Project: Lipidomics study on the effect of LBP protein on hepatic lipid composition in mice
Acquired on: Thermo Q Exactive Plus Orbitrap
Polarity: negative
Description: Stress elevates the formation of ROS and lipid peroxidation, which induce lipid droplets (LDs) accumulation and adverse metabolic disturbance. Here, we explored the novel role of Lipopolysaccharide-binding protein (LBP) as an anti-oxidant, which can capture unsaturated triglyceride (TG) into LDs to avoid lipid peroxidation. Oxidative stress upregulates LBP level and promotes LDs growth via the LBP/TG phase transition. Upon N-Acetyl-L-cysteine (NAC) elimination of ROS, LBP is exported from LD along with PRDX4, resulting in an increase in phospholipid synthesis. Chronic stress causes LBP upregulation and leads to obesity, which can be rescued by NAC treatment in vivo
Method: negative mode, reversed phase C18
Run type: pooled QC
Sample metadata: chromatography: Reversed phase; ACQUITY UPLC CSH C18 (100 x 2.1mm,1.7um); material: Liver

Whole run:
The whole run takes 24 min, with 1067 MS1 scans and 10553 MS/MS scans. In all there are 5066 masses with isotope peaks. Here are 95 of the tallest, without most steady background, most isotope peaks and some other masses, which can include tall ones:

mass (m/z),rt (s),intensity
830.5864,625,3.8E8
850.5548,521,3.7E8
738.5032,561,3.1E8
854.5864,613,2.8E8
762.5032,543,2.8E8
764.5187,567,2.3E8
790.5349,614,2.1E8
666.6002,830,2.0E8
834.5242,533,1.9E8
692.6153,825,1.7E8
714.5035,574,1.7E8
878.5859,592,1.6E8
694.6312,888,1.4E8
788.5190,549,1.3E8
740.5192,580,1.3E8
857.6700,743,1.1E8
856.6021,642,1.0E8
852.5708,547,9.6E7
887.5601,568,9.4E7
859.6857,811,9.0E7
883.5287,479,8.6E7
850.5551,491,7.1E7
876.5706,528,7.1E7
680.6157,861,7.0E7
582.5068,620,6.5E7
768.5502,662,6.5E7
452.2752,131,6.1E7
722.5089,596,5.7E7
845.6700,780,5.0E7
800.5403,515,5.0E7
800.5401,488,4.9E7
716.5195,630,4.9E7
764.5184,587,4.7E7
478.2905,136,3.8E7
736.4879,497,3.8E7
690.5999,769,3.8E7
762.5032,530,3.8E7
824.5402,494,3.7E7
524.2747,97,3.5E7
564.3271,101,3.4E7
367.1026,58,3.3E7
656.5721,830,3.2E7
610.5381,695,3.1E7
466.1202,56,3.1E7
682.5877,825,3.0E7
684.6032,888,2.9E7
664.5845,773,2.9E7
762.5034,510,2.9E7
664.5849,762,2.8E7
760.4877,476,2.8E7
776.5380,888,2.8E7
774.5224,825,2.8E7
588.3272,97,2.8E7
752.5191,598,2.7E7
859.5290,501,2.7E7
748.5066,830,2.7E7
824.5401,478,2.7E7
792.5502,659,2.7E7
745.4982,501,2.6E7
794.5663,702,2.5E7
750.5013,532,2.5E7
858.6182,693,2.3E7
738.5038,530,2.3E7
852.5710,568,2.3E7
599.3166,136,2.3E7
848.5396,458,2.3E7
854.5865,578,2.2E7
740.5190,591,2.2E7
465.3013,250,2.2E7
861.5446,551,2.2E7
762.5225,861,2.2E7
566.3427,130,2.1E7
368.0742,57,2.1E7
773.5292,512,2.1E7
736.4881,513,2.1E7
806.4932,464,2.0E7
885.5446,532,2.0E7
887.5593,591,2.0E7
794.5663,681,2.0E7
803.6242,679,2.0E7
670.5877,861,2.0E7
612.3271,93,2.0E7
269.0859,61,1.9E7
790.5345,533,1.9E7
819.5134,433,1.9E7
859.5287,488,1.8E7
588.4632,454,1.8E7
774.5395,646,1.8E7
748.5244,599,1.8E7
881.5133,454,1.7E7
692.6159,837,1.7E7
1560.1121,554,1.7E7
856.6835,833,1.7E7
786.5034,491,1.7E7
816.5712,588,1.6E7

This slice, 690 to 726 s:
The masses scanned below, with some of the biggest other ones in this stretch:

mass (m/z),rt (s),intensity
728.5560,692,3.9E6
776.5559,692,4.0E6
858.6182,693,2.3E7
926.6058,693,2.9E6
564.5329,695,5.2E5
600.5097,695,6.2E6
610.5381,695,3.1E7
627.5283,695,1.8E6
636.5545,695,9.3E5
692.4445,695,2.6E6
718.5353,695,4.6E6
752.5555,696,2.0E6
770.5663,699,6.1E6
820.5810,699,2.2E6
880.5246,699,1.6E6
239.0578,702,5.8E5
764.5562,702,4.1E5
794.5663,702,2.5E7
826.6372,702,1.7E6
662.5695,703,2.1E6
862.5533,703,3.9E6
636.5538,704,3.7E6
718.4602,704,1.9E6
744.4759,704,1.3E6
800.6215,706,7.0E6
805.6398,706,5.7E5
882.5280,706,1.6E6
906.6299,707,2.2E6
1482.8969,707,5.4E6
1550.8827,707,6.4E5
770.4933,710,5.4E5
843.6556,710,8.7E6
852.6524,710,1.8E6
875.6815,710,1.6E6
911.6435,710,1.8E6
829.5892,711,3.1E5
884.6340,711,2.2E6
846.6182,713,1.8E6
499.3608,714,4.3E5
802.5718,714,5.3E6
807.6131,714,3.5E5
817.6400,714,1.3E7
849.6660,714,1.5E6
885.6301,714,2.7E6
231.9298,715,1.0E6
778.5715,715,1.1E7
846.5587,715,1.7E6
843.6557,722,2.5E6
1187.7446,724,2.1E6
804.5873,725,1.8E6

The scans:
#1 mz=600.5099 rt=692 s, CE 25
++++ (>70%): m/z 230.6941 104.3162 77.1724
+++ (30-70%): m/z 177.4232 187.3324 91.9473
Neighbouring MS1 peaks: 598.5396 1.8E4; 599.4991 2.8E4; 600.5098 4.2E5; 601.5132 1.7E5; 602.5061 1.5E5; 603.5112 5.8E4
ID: Tentative composition C36H71ClNO3-. This ion alone may not settle the call. Much of the strong signal is not assigned to this ion.

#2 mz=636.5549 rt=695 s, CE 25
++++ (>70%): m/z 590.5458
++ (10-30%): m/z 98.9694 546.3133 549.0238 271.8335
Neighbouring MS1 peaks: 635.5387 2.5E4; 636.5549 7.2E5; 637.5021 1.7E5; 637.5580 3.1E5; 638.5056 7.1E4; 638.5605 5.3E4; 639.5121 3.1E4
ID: The ion is C39H74NO5-. This scan alone may not settle the call.
Annotated peaks:
- 590.5458 C38H72NO3-

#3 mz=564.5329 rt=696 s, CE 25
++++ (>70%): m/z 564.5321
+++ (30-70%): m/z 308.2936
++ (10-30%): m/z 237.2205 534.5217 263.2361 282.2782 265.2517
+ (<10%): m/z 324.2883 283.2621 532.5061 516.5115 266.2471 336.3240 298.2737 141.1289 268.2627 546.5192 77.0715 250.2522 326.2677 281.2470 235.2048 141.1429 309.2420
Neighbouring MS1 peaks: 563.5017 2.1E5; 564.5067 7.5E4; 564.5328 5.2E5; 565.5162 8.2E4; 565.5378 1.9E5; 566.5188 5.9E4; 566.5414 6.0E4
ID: Elutes with scan 1, and together they fit one molecule, C36H71NO3, as [M+Cl]- there and [M-H]- here. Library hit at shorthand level: Cer 36:1;O2 | C36H71NO3 | [M-H]-. (ceramide).
Annotated peaks:
- 564.5321 C36H70NO3- (precursor)
- 534.5217 C35H68NO2-
- 532.5061 C35H66NO2-
- 324.2883 C20H38NO2-
- 308.2936 C20H38NO-
- 283.2621 C18H35O2-
- 282.2782 C18H36NO-
- 265.2517 C18H33O-
- 263.2361 C18H31O-
- 237.2205 C16H29O-

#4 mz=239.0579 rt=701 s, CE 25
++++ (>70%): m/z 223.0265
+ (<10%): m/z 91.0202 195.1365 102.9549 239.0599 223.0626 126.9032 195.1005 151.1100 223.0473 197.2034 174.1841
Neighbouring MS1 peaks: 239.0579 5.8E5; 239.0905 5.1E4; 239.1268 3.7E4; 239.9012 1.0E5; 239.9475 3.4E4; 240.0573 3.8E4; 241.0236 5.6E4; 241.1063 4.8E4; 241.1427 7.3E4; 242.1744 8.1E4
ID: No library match. Formula candidates: C11H12ClN2O2-, score 0.52; C8H15O6S-, score 0.13. The first would be C11H13ClN2O2 as [M-H]-.

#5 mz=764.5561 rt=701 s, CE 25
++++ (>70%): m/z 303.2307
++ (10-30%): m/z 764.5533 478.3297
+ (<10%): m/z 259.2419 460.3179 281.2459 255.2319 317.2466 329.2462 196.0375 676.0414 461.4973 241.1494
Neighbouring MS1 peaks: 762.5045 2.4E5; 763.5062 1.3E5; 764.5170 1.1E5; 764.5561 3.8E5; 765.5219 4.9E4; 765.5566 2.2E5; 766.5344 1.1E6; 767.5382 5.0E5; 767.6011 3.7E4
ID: Tentative composition C44H79NO7P-.
Annotated peaks:
- 764.5533 C44H79NO7P- (precursor)
- 303.2307 C20H31O2-
- 281.2459 C18H33O2-
- 259.2419 C19H31-

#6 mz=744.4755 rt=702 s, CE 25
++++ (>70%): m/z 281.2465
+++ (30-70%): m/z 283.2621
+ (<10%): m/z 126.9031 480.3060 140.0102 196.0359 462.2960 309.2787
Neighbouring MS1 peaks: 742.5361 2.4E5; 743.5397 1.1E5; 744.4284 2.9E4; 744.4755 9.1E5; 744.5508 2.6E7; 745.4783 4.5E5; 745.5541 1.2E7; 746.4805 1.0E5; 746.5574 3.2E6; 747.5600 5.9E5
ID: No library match. Formula candidates: C39H71NO10P-, score 0.44. The spectrum may be mixed.

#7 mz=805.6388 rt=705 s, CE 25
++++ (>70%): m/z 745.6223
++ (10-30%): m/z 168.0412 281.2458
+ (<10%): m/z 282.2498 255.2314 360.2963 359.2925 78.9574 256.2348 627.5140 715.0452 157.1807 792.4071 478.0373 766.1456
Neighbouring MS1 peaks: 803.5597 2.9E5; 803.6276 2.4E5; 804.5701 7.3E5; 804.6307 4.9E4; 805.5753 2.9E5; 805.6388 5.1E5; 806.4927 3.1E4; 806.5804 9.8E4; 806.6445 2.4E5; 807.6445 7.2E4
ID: The ion is C44H90N2O8P-.

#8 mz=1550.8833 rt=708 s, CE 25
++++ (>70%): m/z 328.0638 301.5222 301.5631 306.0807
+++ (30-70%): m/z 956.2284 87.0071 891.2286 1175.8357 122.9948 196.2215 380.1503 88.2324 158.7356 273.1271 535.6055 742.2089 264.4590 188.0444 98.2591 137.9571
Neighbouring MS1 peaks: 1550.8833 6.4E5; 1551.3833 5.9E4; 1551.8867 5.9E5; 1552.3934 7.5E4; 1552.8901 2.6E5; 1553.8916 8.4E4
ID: Tentative composition C74H133N3NaO29-. This ion alone may not settle the call. Much of the strong signal is not assigned to this ion.

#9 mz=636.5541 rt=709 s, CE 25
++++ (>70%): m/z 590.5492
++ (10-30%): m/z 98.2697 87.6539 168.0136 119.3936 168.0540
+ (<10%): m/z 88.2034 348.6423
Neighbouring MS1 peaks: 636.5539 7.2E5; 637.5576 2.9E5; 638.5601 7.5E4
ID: The ion is C39H74NO5-.

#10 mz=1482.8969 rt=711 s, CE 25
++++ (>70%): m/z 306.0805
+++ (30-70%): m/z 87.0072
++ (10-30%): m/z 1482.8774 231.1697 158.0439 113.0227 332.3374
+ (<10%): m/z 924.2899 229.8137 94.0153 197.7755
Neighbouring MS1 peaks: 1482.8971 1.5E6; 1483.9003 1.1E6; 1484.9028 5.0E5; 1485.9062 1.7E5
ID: Tentatively CCCCCCCCCCCCCC=CC(O)C(COC1OC(CO)C(OC2OC(CO)C(OC3OC(CO)C(O)C(O)C3NC(C)=O)C(OC3(C(=O)O)CC(O)C(NC(=O)CO)C(C(O)C(O)CO)O3)C2O)C(O)C1O)NC(=O)CCCCCCCCCCCCCCCCCCCCCCC or a related isomer (C73H133N3O27, [M-H]-).
Candidates for C73H133N3O27 [M-H]-, with the chance of each:
- 0.36 CCCCCCCCCCCCCC=CC(O)C(COC1OC(CO)C(OC2OC(CO)C(OC3OC(CO)C(O)C(O)C3NC(C)=O)C(OC3(C(=O)O)CC(O)C(NC(=O)CO)C(C(O)C(O)CO)O3)C2O)C(O)C1O)NC(=O)CCCCCCCCCCCCCCCCCCCCCCC
- 0.64 other
Annotated peaks:
- 1482.8774 C73H132N3O27- (precursor)
- 306.0805 C11H16NO9-
- 231.1697 C11H23N2O3-
- 158.0439 C6H8NO4-
- 113.0227 C5H5O3-

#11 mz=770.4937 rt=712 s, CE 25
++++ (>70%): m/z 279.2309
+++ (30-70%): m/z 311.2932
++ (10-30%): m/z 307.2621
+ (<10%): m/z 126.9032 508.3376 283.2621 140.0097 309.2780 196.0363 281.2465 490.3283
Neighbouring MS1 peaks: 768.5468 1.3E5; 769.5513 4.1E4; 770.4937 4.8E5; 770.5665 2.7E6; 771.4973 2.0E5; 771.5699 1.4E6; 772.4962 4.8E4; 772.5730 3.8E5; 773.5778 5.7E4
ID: Tentative composition C41H73NO10P-. The spectrum may be mixed.
Annotated peaks:
- 508.3376 C25H51NO7P-
- 311.2932 C20H39O2-
- 307.2621 C20H35O2-
- 283.2621 C18H35O2-
- 279.2309 C18H31O2-

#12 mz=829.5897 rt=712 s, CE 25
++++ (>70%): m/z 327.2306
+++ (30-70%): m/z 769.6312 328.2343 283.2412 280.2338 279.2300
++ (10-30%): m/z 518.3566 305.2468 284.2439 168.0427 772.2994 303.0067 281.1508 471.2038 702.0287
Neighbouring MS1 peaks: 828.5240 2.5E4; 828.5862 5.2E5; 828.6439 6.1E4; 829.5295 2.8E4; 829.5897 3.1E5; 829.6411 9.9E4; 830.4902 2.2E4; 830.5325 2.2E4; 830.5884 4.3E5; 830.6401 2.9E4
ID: Tentatively the lipid PE O-44:8 (C49H84NO7P, [M-H]-). The selected precursor is its M+1 isotope peak.

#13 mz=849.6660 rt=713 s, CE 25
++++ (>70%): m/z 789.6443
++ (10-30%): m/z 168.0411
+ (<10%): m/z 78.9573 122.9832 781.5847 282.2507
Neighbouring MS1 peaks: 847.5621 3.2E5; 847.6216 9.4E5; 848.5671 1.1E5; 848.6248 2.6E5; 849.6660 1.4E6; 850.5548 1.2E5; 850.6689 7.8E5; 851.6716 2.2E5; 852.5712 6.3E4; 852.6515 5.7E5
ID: Probably SM 40:0;O3, C45H93N2O7P, as [M+HCOO]-.
Annotated peaks:
- 789.6443 C44H90N2O7P-
- 168.0411 C4H11NO4P-

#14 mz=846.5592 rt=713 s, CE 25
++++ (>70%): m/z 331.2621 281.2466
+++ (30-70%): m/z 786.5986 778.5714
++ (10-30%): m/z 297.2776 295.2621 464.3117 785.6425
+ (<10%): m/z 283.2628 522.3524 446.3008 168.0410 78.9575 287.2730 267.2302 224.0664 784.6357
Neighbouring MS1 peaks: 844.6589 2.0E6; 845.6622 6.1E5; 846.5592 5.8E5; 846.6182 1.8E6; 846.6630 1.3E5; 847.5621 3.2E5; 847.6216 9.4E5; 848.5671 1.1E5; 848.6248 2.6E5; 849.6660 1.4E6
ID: Probably PE O-40:5, C45H82NO7P, as [M-H+HCOONa]-. This ion alone may not settle the call. The spectrum may be mixed.
Annotated peaks:
- 778.5714 C45H81NO7P-
- 331.2621 C22H35O2-
- 297.2776 C19H37O2-
- 295.2621 C19H35O2-
- 283.2628 C18H35O2-
- 281.2466 C18H33O2-

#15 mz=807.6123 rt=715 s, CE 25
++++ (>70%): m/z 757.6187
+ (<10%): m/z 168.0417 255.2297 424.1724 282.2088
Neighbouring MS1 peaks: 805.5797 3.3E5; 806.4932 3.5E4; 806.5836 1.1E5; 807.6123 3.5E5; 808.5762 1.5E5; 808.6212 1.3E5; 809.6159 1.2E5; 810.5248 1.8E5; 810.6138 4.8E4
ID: Tentative composition C44H89ClN2O6P-. This ion alone may not settle the call.

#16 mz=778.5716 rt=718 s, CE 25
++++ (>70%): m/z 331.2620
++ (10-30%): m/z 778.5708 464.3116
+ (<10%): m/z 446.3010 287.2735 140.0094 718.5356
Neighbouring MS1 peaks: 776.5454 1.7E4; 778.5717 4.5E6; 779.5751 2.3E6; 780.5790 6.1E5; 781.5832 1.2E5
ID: Elutes with scan 14, and the two masses fit one molecule, C45H82NO7P, as [M-H+HCOONa]- there and [M-H]- here. [M-H]- of PE O-40:5, C45H82NO7P.
Annotated peaks:
- 778.5708 C45H81NO7P- (precursor)
- 464.3116 C23H47NO6P-
- 331.2620 C22H35O2-

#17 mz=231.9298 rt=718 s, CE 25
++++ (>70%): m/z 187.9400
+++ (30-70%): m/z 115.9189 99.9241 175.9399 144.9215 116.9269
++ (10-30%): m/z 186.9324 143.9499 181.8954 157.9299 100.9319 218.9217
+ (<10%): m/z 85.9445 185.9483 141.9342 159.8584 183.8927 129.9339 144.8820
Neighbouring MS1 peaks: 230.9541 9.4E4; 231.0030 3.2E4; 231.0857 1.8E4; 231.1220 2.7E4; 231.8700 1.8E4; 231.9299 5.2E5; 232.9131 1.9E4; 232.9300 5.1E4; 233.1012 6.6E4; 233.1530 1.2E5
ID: Likely inorganic or metal-containing ion.

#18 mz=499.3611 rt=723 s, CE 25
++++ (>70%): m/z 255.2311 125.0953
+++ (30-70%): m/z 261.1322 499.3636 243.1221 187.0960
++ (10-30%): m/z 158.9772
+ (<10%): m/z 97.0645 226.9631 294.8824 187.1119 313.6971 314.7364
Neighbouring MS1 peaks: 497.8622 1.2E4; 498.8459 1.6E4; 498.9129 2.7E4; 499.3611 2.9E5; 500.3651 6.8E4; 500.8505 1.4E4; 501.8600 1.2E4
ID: The ion is C28H51O7-. Class: Glycerolipids.
Annotated peaks:
- 499.3636 C28H51O7- (precursor)
- 261.1322 C12H21O6-
- 255.2311 C16H31O2-
- 243.1221 C12H19O5-
- 187.1119 C13H15O-
- 187.0960 C9H15O4-
- 125.0953 C8H13O-
- 97.0645 C6H9O-

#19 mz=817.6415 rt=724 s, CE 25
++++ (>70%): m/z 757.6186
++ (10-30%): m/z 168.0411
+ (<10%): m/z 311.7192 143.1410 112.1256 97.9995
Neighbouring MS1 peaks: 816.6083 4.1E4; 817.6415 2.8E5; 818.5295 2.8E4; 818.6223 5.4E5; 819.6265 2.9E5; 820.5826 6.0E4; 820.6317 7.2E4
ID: Comes out with scan 15, and the two masses fit one molecule, C44H89N2O6P, as [M+Cl]- there and [M+HCOO]- here. Level 3: SM 39:1;O2 | C44H89N2O6P | [M+HCOO]-.
Annotated peaks:
- 757.6186 C43H86N2O6P-
- 168.0411 C4H11NO4P-

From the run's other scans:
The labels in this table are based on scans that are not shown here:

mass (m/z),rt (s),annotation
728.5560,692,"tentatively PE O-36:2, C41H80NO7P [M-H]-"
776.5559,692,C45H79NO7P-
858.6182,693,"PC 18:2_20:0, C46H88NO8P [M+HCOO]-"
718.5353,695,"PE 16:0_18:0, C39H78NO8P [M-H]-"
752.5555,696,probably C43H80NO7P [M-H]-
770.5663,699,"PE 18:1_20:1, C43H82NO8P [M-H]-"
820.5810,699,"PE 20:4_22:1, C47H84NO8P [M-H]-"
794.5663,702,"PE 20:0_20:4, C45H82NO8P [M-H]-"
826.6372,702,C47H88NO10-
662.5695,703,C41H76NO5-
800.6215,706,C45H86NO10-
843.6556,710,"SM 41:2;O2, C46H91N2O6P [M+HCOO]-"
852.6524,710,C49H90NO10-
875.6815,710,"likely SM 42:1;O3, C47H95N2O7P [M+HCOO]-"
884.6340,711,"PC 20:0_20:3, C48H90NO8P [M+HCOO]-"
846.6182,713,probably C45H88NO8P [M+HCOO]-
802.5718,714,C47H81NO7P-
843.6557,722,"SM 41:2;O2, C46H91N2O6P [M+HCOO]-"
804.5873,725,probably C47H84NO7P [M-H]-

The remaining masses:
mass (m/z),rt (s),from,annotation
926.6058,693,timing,probably [M+HCOO+HCOONa]- of the molecule that gives 858.6182 (PC 18:2_20:0)
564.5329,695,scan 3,"putatively Cer 36:1;O2, C36H71NO3 [M-H]-"
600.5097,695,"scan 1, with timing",probably [M+Cl]- of the molecule that gives 564.5329 (putatively Cer 36:1;O2)
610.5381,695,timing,probably [M+HCOO]- of the molecule that gives 564.5329 (putatively Cer 36:1;O2)
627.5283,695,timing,probably [M+NO3]- of the molecule that gives 564.5329 (putatively Cer 36:1;O2)
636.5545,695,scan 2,probably C39H74NO5-
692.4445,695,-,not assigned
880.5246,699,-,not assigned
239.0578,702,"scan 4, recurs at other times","not assigned (perhaps background, or a peak's tail)"
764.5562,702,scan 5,tentatively C44H79NO7P-
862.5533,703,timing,probably [M-H+HCOONa]- of the molecule that gives 794.5663 (PE 20:0_20:4)
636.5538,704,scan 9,probably C39H74NO5-
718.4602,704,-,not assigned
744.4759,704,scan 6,not assigned
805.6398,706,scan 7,probably C44H90N2O8P-
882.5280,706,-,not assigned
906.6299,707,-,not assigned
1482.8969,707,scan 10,"tentatively CCCCCCCCCCCCCC=CC(O)C(COC1OC(CO)C(OC2OC(CO)C(OC3OC(CO)C(O)C(O)C3NC(C)=O)C(OC3(C(=O)O)CC(O)C(NC(=O)CO)C(C(O)C(O)CO)O3)C2O)C(O)C1O)NC(=O)CCCCCCCCCCCCCCCCCCCCCCC or an isomer, C73H133N3O27 [M-H]-"
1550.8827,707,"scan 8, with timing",probably [M-H+HCOONa]- of the molecule that gives 1482.8969 (C73H133N3O27)
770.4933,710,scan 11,tentatively C41H73NO10P- (the spectrum may be mixed)
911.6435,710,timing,probably [M+HCOO+HCOONa]- of the molecule that gives 843.6556 (SM 41:2;O2)
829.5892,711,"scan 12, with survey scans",probably an isotope peak of 828.5856
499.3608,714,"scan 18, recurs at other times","C28H51O7- (perhaps background, or a peak's tail)"
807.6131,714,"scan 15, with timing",probably [M+Cl]- of the molecule that gives 817.6400 (SM 39:1;O2)
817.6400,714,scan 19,"SM 39:1;O2, C44H89N2O6P [M+HCOO]-"
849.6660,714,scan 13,"likely SM 40:0;O3, C45H93N2O7P [M+HCOO]-"
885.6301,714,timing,probably [M+HCOO+HCOONa]- of the molecule that gives 817.6400 (SM 39:1;O2)
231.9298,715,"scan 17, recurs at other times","probably an inorganic or metal-containing ion (perhaps background, or a peak's tail)"
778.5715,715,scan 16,"PE O-40:5, C45H82NO7P [M-H]-"
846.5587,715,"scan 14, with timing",probably [M-H+HCOONa]- of the molecule that gives 778.5715 (PE O-40:5)
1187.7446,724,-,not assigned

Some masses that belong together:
- At 693 s, 2 masses probably come from one molecule, PC 18:2_20:0 (C46H88NO8P): 858.6182 [M+HCOO]- and 926.6058 [M+HCOO+HCOONa]-.
- At 695 s, 4 masses probably come from one molecule, putatively Cer 36:1;O2 (C36H71NO3): 564.5329 [M-H]-, 610.5381 [M+HCOO]-, 600.5097 [M+Cl]- and 627.5283 [M+NO3]-.
- At 702 s, 2 masses probably come from one molecule, PE 20:0_20:4 (C45H82NO8P): 794.5663 [M-H]- and 862.5533 [M-H+HCOONa]-.
- At 707 s, 2 masses probably come from one molecule, tentatively CCCCCCCCCCCCCC=CC(O)C(COC1OC(CO)C(OC2OC(CO)C(OC3OC(CO)C(O)C(O)C3NC(C)=O)C(OC3(C(=O)O)CC(O)C(NC(=O)CO)C(C(O)C(O)CO)O3)C2O)C(O)C1O)NC(=O)CCCCCCCCCCCCCCCCCCCCCCC or an isomer (C73H133N3O27): 1482.8969 [M-H]- and 1550.8827 [M-H+HCOONa]-.
- At 710 s, 2 masses probably come from one molecule, SM 41:2;O2 (C46H91N2O6P): 843.6556 [M+HCOO]- and 911.6435 [M+HCOO+HCOONa]-.
- At 714 s, 3 masses probably come from one molecule, SM 39:1;O2 (C44H89N2O6P): 817.6400 [M+HCOO]-, 807.6131 [M+Cl]- and 885.6301 [M+HCOO+HCOONa]-.
- At 715 s, 2 masses probably come from one molecule, PE O-40:5 (C45H82NO7P): 778.5715 [M-H]- and 846.5587 [M-H+HCOONa]-.